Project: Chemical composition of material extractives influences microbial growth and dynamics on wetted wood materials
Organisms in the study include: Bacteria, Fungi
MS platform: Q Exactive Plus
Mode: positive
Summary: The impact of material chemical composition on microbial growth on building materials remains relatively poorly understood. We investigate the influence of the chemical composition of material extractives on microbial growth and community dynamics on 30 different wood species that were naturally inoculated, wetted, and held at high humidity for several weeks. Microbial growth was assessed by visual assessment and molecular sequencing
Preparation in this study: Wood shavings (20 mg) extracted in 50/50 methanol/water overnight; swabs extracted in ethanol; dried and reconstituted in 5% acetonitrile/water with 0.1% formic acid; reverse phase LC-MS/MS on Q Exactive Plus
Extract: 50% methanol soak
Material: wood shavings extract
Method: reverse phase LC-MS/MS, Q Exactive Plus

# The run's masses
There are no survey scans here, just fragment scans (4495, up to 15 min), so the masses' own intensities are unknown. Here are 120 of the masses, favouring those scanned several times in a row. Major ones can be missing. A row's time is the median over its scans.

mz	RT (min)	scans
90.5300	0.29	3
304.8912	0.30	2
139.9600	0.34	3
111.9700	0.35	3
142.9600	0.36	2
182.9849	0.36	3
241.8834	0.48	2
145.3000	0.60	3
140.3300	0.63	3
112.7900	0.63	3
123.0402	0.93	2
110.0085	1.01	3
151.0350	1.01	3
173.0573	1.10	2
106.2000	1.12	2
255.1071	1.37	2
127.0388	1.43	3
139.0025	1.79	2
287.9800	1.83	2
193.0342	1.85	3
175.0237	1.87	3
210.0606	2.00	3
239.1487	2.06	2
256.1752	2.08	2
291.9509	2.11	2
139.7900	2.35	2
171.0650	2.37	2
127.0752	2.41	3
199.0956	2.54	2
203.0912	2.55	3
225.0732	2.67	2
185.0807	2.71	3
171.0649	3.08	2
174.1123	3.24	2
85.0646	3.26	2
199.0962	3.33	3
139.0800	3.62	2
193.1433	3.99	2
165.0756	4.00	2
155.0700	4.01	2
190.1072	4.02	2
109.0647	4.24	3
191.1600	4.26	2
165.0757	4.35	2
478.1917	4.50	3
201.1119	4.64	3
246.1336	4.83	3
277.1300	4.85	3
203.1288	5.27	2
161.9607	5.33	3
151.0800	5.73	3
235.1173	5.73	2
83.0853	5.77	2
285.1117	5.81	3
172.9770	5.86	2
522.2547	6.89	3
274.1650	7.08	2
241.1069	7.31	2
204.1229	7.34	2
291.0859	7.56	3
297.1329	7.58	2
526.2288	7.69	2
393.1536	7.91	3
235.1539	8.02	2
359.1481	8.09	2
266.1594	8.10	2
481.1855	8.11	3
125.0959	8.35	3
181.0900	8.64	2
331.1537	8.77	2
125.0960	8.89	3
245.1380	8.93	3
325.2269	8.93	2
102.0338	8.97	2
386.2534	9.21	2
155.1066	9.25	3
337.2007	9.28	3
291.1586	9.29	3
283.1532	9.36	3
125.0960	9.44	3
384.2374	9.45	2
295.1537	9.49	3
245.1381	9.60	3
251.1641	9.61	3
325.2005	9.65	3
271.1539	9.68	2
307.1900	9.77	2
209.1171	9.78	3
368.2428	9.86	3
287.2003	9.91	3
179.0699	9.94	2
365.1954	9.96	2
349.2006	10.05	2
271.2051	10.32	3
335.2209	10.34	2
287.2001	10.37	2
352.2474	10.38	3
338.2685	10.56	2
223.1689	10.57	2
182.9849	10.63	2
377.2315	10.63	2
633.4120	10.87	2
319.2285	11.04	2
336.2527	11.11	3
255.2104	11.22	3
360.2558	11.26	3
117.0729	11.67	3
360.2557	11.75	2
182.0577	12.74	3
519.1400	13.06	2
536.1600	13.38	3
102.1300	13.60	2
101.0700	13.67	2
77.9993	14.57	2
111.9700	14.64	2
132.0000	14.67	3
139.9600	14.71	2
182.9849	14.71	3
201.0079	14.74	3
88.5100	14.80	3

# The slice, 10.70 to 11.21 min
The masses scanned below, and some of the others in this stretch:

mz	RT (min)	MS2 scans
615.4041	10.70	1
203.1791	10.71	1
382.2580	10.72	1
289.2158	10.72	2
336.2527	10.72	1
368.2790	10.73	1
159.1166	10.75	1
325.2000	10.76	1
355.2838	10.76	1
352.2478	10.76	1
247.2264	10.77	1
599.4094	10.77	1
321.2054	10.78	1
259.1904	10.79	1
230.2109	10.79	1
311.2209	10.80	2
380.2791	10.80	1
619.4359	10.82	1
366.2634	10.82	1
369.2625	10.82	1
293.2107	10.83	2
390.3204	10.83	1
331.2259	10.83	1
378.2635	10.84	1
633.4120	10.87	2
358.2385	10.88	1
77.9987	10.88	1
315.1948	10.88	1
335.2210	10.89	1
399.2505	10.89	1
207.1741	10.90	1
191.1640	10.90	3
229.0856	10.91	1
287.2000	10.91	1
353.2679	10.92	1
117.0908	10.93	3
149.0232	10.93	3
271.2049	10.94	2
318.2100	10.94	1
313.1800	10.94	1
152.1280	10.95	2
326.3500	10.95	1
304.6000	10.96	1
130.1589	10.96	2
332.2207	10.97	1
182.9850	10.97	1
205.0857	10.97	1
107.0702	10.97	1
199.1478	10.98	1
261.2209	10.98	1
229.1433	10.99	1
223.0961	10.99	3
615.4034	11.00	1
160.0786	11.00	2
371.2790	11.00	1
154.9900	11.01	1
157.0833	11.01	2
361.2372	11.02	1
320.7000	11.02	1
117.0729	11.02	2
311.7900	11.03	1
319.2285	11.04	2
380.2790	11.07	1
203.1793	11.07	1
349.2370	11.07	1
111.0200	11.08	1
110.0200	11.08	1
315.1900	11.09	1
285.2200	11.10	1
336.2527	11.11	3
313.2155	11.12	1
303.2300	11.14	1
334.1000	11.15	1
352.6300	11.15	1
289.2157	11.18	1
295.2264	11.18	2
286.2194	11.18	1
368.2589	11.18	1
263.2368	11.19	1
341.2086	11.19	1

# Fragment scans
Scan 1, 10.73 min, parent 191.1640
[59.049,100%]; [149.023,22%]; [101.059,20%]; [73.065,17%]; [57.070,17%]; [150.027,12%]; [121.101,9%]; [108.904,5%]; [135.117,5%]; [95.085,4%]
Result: C10H23O3+; most likely C10H22O3 as [M+H]+. No structure assigned. (p = 0.94). Class: Organooxygen compounds.
Annotated peaks:
121.101: C9H13+
101.059: C5H9O2+
95.085: C7H11+
73.065: C4H9O+
59.049: C3H7O+
57.070: C4H9+
Ranked candidates for C10H22O3 [M+H]+:
0.17 1-(1-butoxypropan-2-yloxy)propan-2-ol, CCCCOCC(C)OCC(C)O
0.03 3-(3-butoxypropoxy)propan-1-ol, CCCCOCCCOCCCO (in silico)
0.80 other

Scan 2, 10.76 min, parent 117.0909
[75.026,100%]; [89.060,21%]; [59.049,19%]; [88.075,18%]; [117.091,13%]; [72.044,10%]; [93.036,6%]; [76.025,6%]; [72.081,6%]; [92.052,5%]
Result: Ion formula C6H13O2+; adduct and structure open. Another ion of the same compound would help confirm this. Some main peaks are unassigned, so the spectrum may be mixed.

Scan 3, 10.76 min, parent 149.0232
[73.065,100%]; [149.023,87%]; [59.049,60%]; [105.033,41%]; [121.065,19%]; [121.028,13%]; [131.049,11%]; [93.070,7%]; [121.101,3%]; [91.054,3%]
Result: Best ion formula, uncertain: C8H5O3+. This scan alone may not settle the call.

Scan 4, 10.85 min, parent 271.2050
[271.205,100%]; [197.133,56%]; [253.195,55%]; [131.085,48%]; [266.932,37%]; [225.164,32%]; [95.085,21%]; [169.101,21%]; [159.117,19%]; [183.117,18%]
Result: Ion formula C19H27O+; adduct and structure open. (p = 1.00).
Annotated peaks:
271.205: C19H27O+ precursor
253.195: C19H25+ (H2O lost)
225.164: C17H21+ (C2H6O lost)
197.133: C15H17+ (C4H10O lost)
183.117: C14H15+ (C5H12O lost)
169.101: C13H13+
159.117: C12H15+
131.085: C10H11+
95.085: C7H11+

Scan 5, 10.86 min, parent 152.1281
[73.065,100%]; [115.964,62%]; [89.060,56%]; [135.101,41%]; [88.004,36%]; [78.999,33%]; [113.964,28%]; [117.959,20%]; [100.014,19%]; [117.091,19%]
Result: [M+NH4]+ of C6H14O3; best candidate, uncertain: 2-(2-Ethoxyethoxy)ethanol, CCOCCOCCO. Some main peaks are unassigned, so the spectrum may be mixed.

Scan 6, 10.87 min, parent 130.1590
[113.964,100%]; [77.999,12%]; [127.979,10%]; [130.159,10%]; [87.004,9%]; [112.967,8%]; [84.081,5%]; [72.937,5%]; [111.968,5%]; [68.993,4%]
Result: Best ion formula, uncertain: C8H20N+. May be an in-source fragment. Some main peaks are unassigned, so the spectrum may be mixed.

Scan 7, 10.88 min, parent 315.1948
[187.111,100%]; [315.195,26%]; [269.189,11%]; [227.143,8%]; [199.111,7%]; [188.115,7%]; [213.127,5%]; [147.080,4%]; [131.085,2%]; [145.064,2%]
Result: [M+H]+ of 1,4a-dimethyl-9-oxo-7-propan-2-yl-3,4,10,10a-tetrahydro-2H-phenanthrene-1-carboxylic acid (C20H26O3); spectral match. CC(C)c1ccc2c(c1)C(=O)CC1C(C)(C(=O)O)CCCC21C.
Annotated peaks:
315.195: C20H27O3+ precursor
269.189: C19H25O+ (CH2O2 lost)
227.143: C16H19O+ (C4H8O2 lost)
213.127: C15H17O+
199.111: C14H15O+
187.111: C13H15O+
147.080: C10H11O+
145.064: C10H9O+
131.085: C10H11+

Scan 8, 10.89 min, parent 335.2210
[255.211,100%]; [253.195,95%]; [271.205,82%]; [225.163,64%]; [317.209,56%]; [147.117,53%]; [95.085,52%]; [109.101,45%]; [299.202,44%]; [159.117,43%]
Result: C20H31O4+; most likely C20H30O4 as [M+H]+. No structure assigned. (p = 0.96).
Annotated peaks:
271.205: C19H27O+ (CH2O2 + H2O lost)
255.211: C19H27+ (CH4O4 lost)
253.195: C19H25+
225.163: C17H21+
159.117: C12H15+
147.117: C11H15+
109.101: C8H13+
95.085: C7H11+

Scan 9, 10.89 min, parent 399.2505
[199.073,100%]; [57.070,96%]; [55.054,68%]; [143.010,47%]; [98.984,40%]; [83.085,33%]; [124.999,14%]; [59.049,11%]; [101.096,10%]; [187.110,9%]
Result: Putatively Tri(butoxyethyl)phosphate (C18H39O7P, [M+H]+): CCCCOCCOP(=O)(OCCOCCCC)OCCOCCCC. (Organic acids and derivatives > Organic phosphoric acids and derivatives).
Annotated peaks:
199.073: C6H16O5P+
143.010: C2H8O5P+
124.999: C2H6O4P+
101.096: C6H13O+
98.984: H4O4P+
83.085: C6H11+
57.070: C4H9+
55.054: C4H7+

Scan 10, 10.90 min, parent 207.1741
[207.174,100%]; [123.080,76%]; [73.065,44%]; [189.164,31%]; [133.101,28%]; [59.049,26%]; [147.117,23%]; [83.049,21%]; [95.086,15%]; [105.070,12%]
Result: Ion formula C14H23O+; adduct and structure open. (p = 1.00).
Annotated peaks:
207.174: C14H23O+ precursor
189.164: C14H21+ (H2O lost)
147.117: C11H15+ (C3H8O lost)
133.101: C10H13+ (C4H10O lost)
123.080: C8H11O+ (C6H12 lost)
105.070: C8H9+
95.086: C7H11+
83.049: C5H7O+
73.065: C4H9O+
59.049: C3H7O+

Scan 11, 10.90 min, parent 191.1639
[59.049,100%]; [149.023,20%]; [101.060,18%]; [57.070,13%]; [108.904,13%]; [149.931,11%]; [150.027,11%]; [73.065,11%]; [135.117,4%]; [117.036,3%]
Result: C10H23O3+; most likely C10H22O3 as [M+H]+. No structure assigned. (p = 0.96). Class: Organooxygen compounds.
Annotated peaks:
101.060: C5H9O2+
73.065: C4H9O+
59.049: C3H7O+
57.070: C4H9+
Ranked candidates for C10H22O3 [M+H]+:
0.17 1-(1-butoxypropan-2-yloxy)propan-2-ol, CCCCOCC(C)OCC(C)O
0.03 3-(3-butoxypropoxy)propan-1-ol, CCCCOCCCOCCCO (in silico)
0.80 other

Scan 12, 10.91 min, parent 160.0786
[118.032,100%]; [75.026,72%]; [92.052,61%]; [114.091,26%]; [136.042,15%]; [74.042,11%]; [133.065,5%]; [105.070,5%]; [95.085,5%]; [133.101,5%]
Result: Best ion formula, uncertain: C7H14NOS+. (p = 0.57).
Annotated peaks:
118.032: C4H8NOS+ (C3H6 lost)
114.091: C6H12NO+ (CH2S lost)
95.085: C7H11+ (H3NOS lost)
92.052: C3H10NS+ (C4H4O lost)
75.026: C3H7S+ (C4H7NO lost)

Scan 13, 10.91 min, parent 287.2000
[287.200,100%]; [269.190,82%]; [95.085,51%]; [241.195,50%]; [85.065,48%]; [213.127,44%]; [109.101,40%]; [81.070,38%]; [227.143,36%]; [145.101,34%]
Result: Ion formula C19H27O2+; adduct and structure open. (p = 1.00).
Annotated peaks:
287.200: C19H27O2+ precursor
269.190: C19H25O+ (H2O lost)
241.195: C18H25+ (CH2O2 lost)
227.143: C16H19O+ (C3H8O lost)
213.127: C15H17O+ (C4H10O lost)
145.101: C11H13+
109.101: C8H13+
95.085: C7H11+
85.065: C5H9O+
81.070: C6H9+

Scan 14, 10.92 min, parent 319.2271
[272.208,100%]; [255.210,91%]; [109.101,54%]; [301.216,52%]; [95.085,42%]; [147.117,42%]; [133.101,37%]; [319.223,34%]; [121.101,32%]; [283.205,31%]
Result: C20H31O3+; most likely C20H30O3 as [M+H]+. No structure assigned. (p = 0.87).
Annotated peaks:
319.223: C20H31O3+ precursor
301.216: C20H29O2+ (H2O lost)
283.205: C20H27O+ (2 H2O lost)
255.210: C19H27+ (CH2O2 + H2O lost)
147.117: C11H15+
133.101: C10H13+
121.101: C9H13+
109.101: C8H13+
95.085: C7H11+

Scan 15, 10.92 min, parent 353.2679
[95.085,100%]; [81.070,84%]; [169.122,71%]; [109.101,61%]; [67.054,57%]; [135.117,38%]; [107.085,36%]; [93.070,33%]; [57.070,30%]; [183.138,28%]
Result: Ion formula C21H37O4+; adduct and structure open. (p = 1.00).
Annotated peaks:
183.138: C11H19O2+
169.122: C10H17O2+
135.117: C10H15+
109.101: C8H13+
107.085: C8H11+
95.085: C7H11+
93.070: C7H9+
81.070: C6H9+
67.054: C5H7+
57.070: C4H9+

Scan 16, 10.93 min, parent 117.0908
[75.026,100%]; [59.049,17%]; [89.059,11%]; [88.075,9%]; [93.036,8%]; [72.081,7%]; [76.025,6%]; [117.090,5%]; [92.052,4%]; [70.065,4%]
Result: Ion formula C6H13O2+; adduct and structure open. Another ion of the same compound would help confirm this. Some main peaks are unassigned, so the spectrum may be mixed.

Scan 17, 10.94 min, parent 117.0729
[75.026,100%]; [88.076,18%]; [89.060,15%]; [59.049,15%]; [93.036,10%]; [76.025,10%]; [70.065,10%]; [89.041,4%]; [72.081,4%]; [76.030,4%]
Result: Precursor loses C3H6 to 75.026.

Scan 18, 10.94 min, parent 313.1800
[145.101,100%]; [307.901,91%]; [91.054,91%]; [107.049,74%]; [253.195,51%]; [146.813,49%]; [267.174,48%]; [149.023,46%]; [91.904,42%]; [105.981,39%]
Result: Ion formula C20H25O3+; adduct and structure open. (p = 0.92).
Annotated peaks:
267.174: C19H23O+ (CH2O2 lost)
149.023: C8H5O3+
145.101: C11H13+
107.049: C7H7O+
91.054: C7H7+

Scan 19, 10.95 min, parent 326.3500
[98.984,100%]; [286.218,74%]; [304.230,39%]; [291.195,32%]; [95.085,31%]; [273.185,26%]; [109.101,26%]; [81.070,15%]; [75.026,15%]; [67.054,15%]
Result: Fragments with one fitting formula: 109.101 C8H13+, 95.085 C7H11+, 81.070 C6H9+, 67.054 C5H7+.

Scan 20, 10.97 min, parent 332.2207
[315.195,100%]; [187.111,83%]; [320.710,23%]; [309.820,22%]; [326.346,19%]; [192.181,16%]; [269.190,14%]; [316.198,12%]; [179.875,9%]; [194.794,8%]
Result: Comes out with scan 7, and together they fit one molecule, C20H26O3, as [M+H]+ there and [M+NH4]+ here. Going by this scan only: Precursor loses NH3 to 315.195. Ranked ion formulas (unconfirmed): C20H30NO3+, score 0.55. Assuming C20H30NO3+: fragment formulas: 315.195 C20H27O3+, 269.190 C19H25O+, 187.111 C13H15O+.

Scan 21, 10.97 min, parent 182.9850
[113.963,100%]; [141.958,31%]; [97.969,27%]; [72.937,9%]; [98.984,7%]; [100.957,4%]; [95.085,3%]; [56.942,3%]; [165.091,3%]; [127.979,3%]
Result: Reads as inorganic or metal-containing ion. (p = 0.80)

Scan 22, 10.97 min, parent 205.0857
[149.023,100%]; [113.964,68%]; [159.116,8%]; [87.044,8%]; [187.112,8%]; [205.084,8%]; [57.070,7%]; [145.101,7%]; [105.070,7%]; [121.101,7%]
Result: Ion formula C12H13O3+; adduct and structure open. (p = 0.95).
Annotated peaks:
205.084: C12H13O3+ precursor
149.023: C8H5O3+ (C4H8 lost)
121.101: C9H13+ (C3O3 lost)
105.070: C8H9+
87.044: C4H7O2+
57.070: C4H9+

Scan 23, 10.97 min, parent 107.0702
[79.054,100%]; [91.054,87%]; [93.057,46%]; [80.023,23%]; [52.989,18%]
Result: Best ion formula, uncertain: C4H11O3+. Some main peaks are unassigned, so the spectrum may be mixed.

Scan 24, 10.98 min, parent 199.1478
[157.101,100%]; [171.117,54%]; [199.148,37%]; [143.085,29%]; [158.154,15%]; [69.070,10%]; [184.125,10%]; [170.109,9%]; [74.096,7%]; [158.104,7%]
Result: Ion formula C15H19+; adduct and structure open. (p = 1.00).
Annotated peaks:
199.148: C15H19+ precursor
171.117: C13H15+ (C2H4 lost)
157.101: C12H13+ (C3H6 lost)
143.085: C11H11+ (C4H8 lost)
69.070: C5H9+

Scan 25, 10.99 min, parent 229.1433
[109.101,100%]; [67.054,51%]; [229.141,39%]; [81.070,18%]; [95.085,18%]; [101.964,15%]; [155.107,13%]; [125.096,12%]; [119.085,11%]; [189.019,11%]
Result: C12H21O4+; most likely C12H20O4 as [M+H]+. No structure assigned. (p = 0.79).
Annotated peaks:
229.141: C12H21O4+ precursor
155.107: C9H15O2+ (C3H6O2 lost)
125.096: C8H13O+
119.085: C9H11+
109.101: C8H13+
95.085: C7H11+
81.070: C6H9+
67.054: C5H7+

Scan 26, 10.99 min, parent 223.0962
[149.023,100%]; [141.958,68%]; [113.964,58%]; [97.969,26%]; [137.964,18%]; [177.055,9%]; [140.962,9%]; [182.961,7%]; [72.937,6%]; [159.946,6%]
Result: [M+H]+ of C12H14O4; best candidate, uncertain: Diethyl phthalate, CCOC(=O)c1ccccc1C(=O)OCC. Some main peaks are unassigned, so the spectrum may be mixed.

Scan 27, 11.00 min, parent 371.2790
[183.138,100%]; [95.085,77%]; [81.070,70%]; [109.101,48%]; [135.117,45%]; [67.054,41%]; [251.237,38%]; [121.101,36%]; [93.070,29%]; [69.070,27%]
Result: A weak lead: MG 18:2;O, C21H38O5, [M+H]+. (p = 0.54).
Annotated peaks:
251.237: C17H31O+
183.138: C11H19O2+
135.117: C10H15+
121.101: C9H13+
109.101: C8H13+
95.085: C7H11+
93.070: C7H9+
81.070: C6H9+
69.070: C5H9+
67.054: C5H7+

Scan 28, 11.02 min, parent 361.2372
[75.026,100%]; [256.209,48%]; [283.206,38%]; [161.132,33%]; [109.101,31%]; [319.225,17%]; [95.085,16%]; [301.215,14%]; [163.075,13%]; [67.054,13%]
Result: Ion formula C22H33O4+; adduct and structure open.

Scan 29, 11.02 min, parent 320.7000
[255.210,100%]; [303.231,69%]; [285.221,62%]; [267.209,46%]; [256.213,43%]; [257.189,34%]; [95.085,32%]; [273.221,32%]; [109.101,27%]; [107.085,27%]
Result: Fragments with one fitting formula: 109.101 C8H13+, 107.085 C8H11+, 95.085 C7H11+.

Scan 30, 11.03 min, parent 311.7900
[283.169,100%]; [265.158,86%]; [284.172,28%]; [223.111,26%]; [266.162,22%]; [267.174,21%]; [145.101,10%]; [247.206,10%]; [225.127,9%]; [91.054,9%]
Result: Fragments with one fitting formula: 91.054 C7H7+.

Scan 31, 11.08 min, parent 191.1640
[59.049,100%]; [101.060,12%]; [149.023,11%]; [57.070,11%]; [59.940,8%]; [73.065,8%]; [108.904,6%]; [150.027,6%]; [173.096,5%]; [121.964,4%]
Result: C10H23O3+; most likely C10H22O3 as [M+H]+. No structure assigned. (p = 0.93). Class: Organooxygen compounds.
Annotated peaks:
101.060: C5H9O2+
73.065: C4H9O+
59.049: C3H7O+
57.070: C4H9+
Ranked candidates for C10H22O3 [M+H]+:
0.17 1-(1-butoxypropan-2-yloxy)propan-2-ol, CCCCOCC(C)OCC(C)O
0.03 3-(3-butoxypropoxy)propan-1-ol, CCCCOCCCOCCCO (in silico)
0.80 other

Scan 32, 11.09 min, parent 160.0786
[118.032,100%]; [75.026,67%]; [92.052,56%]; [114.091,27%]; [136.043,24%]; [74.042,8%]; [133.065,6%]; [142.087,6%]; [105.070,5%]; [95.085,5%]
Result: Best ion formula, uncertain: C7H14NOS+. (p = 0.57).
Annotated peaks:
118.032: C4H8NOS+ (C3H6 lost)
114.091: C6H12NO+ (CH2S lost)
95.085: C7H11+ (H3NOS lost)
92.052: C3H10NS+ (C4H4O lost)
75.026: C3H7S+ (C4H7NO lost)

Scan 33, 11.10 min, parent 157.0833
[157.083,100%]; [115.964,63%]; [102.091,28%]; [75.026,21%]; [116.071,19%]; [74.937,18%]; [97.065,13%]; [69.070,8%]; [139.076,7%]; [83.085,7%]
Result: Fragments with one fitting formula: 116.071 C5H10NO2+.

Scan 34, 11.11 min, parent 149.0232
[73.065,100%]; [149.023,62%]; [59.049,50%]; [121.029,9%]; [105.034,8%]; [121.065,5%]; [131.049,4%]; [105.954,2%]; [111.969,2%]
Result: Ion formula C8H5O3+; adduct and structure open. This scan alone may not settle the call. Some main peaks are unassigned, so the spectrum may be mixed.

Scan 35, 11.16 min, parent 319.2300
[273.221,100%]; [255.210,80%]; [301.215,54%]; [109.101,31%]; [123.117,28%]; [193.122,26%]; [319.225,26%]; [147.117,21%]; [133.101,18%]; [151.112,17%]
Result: Fragments with one fitting formula: 109.101 C8H13+.

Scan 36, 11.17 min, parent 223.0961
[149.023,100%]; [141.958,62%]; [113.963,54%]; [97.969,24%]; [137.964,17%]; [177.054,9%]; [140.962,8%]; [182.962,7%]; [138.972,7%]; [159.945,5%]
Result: [M+H]+ of C12H14O4; best candidate, uncertain: Diethyl phthalate, CCOC(=O)c1ccccc1C(=O)OCC. Some main peaks are unassigned, so the spectrum may be mixed.

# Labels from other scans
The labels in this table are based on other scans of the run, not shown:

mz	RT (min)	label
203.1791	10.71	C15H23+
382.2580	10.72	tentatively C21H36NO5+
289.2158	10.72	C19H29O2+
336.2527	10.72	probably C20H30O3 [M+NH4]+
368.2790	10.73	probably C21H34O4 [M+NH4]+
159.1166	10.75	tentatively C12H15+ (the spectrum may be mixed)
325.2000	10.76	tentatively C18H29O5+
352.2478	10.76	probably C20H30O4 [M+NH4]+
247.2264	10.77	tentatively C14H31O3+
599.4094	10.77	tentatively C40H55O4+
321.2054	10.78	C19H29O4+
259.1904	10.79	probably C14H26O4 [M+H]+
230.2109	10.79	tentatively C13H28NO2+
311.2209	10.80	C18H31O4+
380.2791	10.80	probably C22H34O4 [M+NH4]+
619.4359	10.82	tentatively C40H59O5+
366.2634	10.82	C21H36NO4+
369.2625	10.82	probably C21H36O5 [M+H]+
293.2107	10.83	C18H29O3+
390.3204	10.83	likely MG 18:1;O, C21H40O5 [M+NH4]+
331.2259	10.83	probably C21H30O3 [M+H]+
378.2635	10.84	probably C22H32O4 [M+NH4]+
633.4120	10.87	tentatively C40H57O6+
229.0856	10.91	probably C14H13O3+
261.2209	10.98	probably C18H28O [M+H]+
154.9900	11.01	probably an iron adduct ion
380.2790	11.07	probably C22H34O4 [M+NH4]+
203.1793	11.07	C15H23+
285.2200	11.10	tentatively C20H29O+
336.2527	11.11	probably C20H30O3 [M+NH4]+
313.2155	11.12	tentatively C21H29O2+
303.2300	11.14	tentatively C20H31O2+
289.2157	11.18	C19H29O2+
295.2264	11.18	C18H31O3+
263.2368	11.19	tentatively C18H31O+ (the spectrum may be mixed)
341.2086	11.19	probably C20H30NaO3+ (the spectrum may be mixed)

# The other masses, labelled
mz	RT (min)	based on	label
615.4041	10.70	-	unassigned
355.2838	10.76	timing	probably [M+H-H2O]+ of the molecule that gives 390.3204 (likely MG 18:1;O)
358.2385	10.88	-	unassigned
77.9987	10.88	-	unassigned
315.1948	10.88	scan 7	putatively 1,4a-dimethyl-9-oxo-7-propan-2-yl-3,4,10,10a-tetrahydro-2H-phenanthrene-1-carboxylic acid, C20H26O3 [M+H]+
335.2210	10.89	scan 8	probably C20H30O4 [M+H]+
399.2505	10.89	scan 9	putatively Tri(butoxyethyl)phosphate, C18H39O7P [M+H]+, usually a lab contaminant
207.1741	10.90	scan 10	C14H23O+
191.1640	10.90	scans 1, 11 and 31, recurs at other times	probably C10H22O3 [M+H]+ (perhaps background, or a peak's tail)
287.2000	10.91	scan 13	C19H27O2+
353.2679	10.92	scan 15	C21H37O4+
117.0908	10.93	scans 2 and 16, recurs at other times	probably C6H13O2+ (the spectrum may be mixed) (perhaps background, or a peak's tail)
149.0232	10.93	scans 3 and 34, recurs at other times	tentatively C8H5O3+ (perhaps background, or a peak's tail)
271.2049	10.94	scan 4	C19H27O+
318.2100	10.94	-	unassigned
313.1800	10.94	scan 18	C20H25O3+
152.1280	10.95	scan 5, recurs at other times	tentatively 2-(2-Ethoxyethoxy)ethanol, C6H14O3 [M+NH4]+ (the spectrum may be mixed), usually a lab contaminant (perhaps background, or a peak's tail)
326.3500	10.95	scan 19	unassigned
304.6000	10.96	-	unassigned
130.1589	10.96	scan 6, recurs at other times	tentatively C8H20N+ (the spectrum may be mixed) (perhaps background, or a peak's tail)
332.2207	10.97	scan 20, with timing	probably [M+NH4]+ of the molecule that gives 315.1948 (C20H26O3)
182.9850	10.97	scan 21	probably an inorganic or metal-containing ion
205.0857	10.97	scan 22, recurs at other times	C12H13O3+ (perhaps background, or a peak's tail)
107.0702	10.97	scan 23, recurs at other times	tentatively C4H11O3+ (the spectrum may be mixed) (perhaps background, or a peak's tail)
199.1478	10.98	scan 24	C15H19+
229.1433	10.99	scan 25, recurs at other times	probably C12H20O4 [M+H]+ (perhaps background, or a peak's tail)
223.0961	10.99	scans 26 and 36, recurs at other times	tentatively Diethyl phthalate, C12H14O4 [M+H]+ (the spectrum may be mixed), usually a lab contaminant (perhaps background, or a peak's tail)
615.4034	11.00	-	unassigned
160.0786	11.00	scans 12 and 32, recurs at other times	tentatively C7H14NOS+ (perhaps background, or a peak's tail)
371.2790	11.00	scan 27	tentatively MG 18:2;O, C21H38O5 [M+H]+
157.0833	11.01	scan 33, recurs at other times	unassigned (perhaps background, or a peak's tail)
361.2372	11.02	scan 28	probably C22H33O4+
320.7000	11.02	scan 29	unassigned
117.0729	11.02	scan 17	unassigned
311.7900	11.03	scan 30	unassigned
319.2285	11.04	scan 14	probably C20H30O3 [M+H]+
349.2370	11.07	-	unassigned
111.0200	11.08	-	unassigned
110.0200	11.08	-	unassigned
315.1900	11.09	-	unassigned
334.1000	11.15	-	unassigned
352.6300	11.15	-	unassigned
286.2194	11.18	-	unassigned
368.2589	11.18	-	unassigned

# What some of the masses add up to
- At 10.83 min, 2 masses probably come from one molecule, likely MG 18:1;O (C21H40O5): 390.3204 [M+NH4]+ and 355.2838 [M+H-H2O]+.
- At 10.88 min, 2 masses probably come from one molecule, putatively 1,4a-dimethyl-9-oxo-7-propan-2-yl-3,4,10,10a-tetrahydro-2H-phenanthrene-1-carboxylic acid (C20H26O3): 315.1948 [M+H]+ and 332.2207 [M+NH4]+.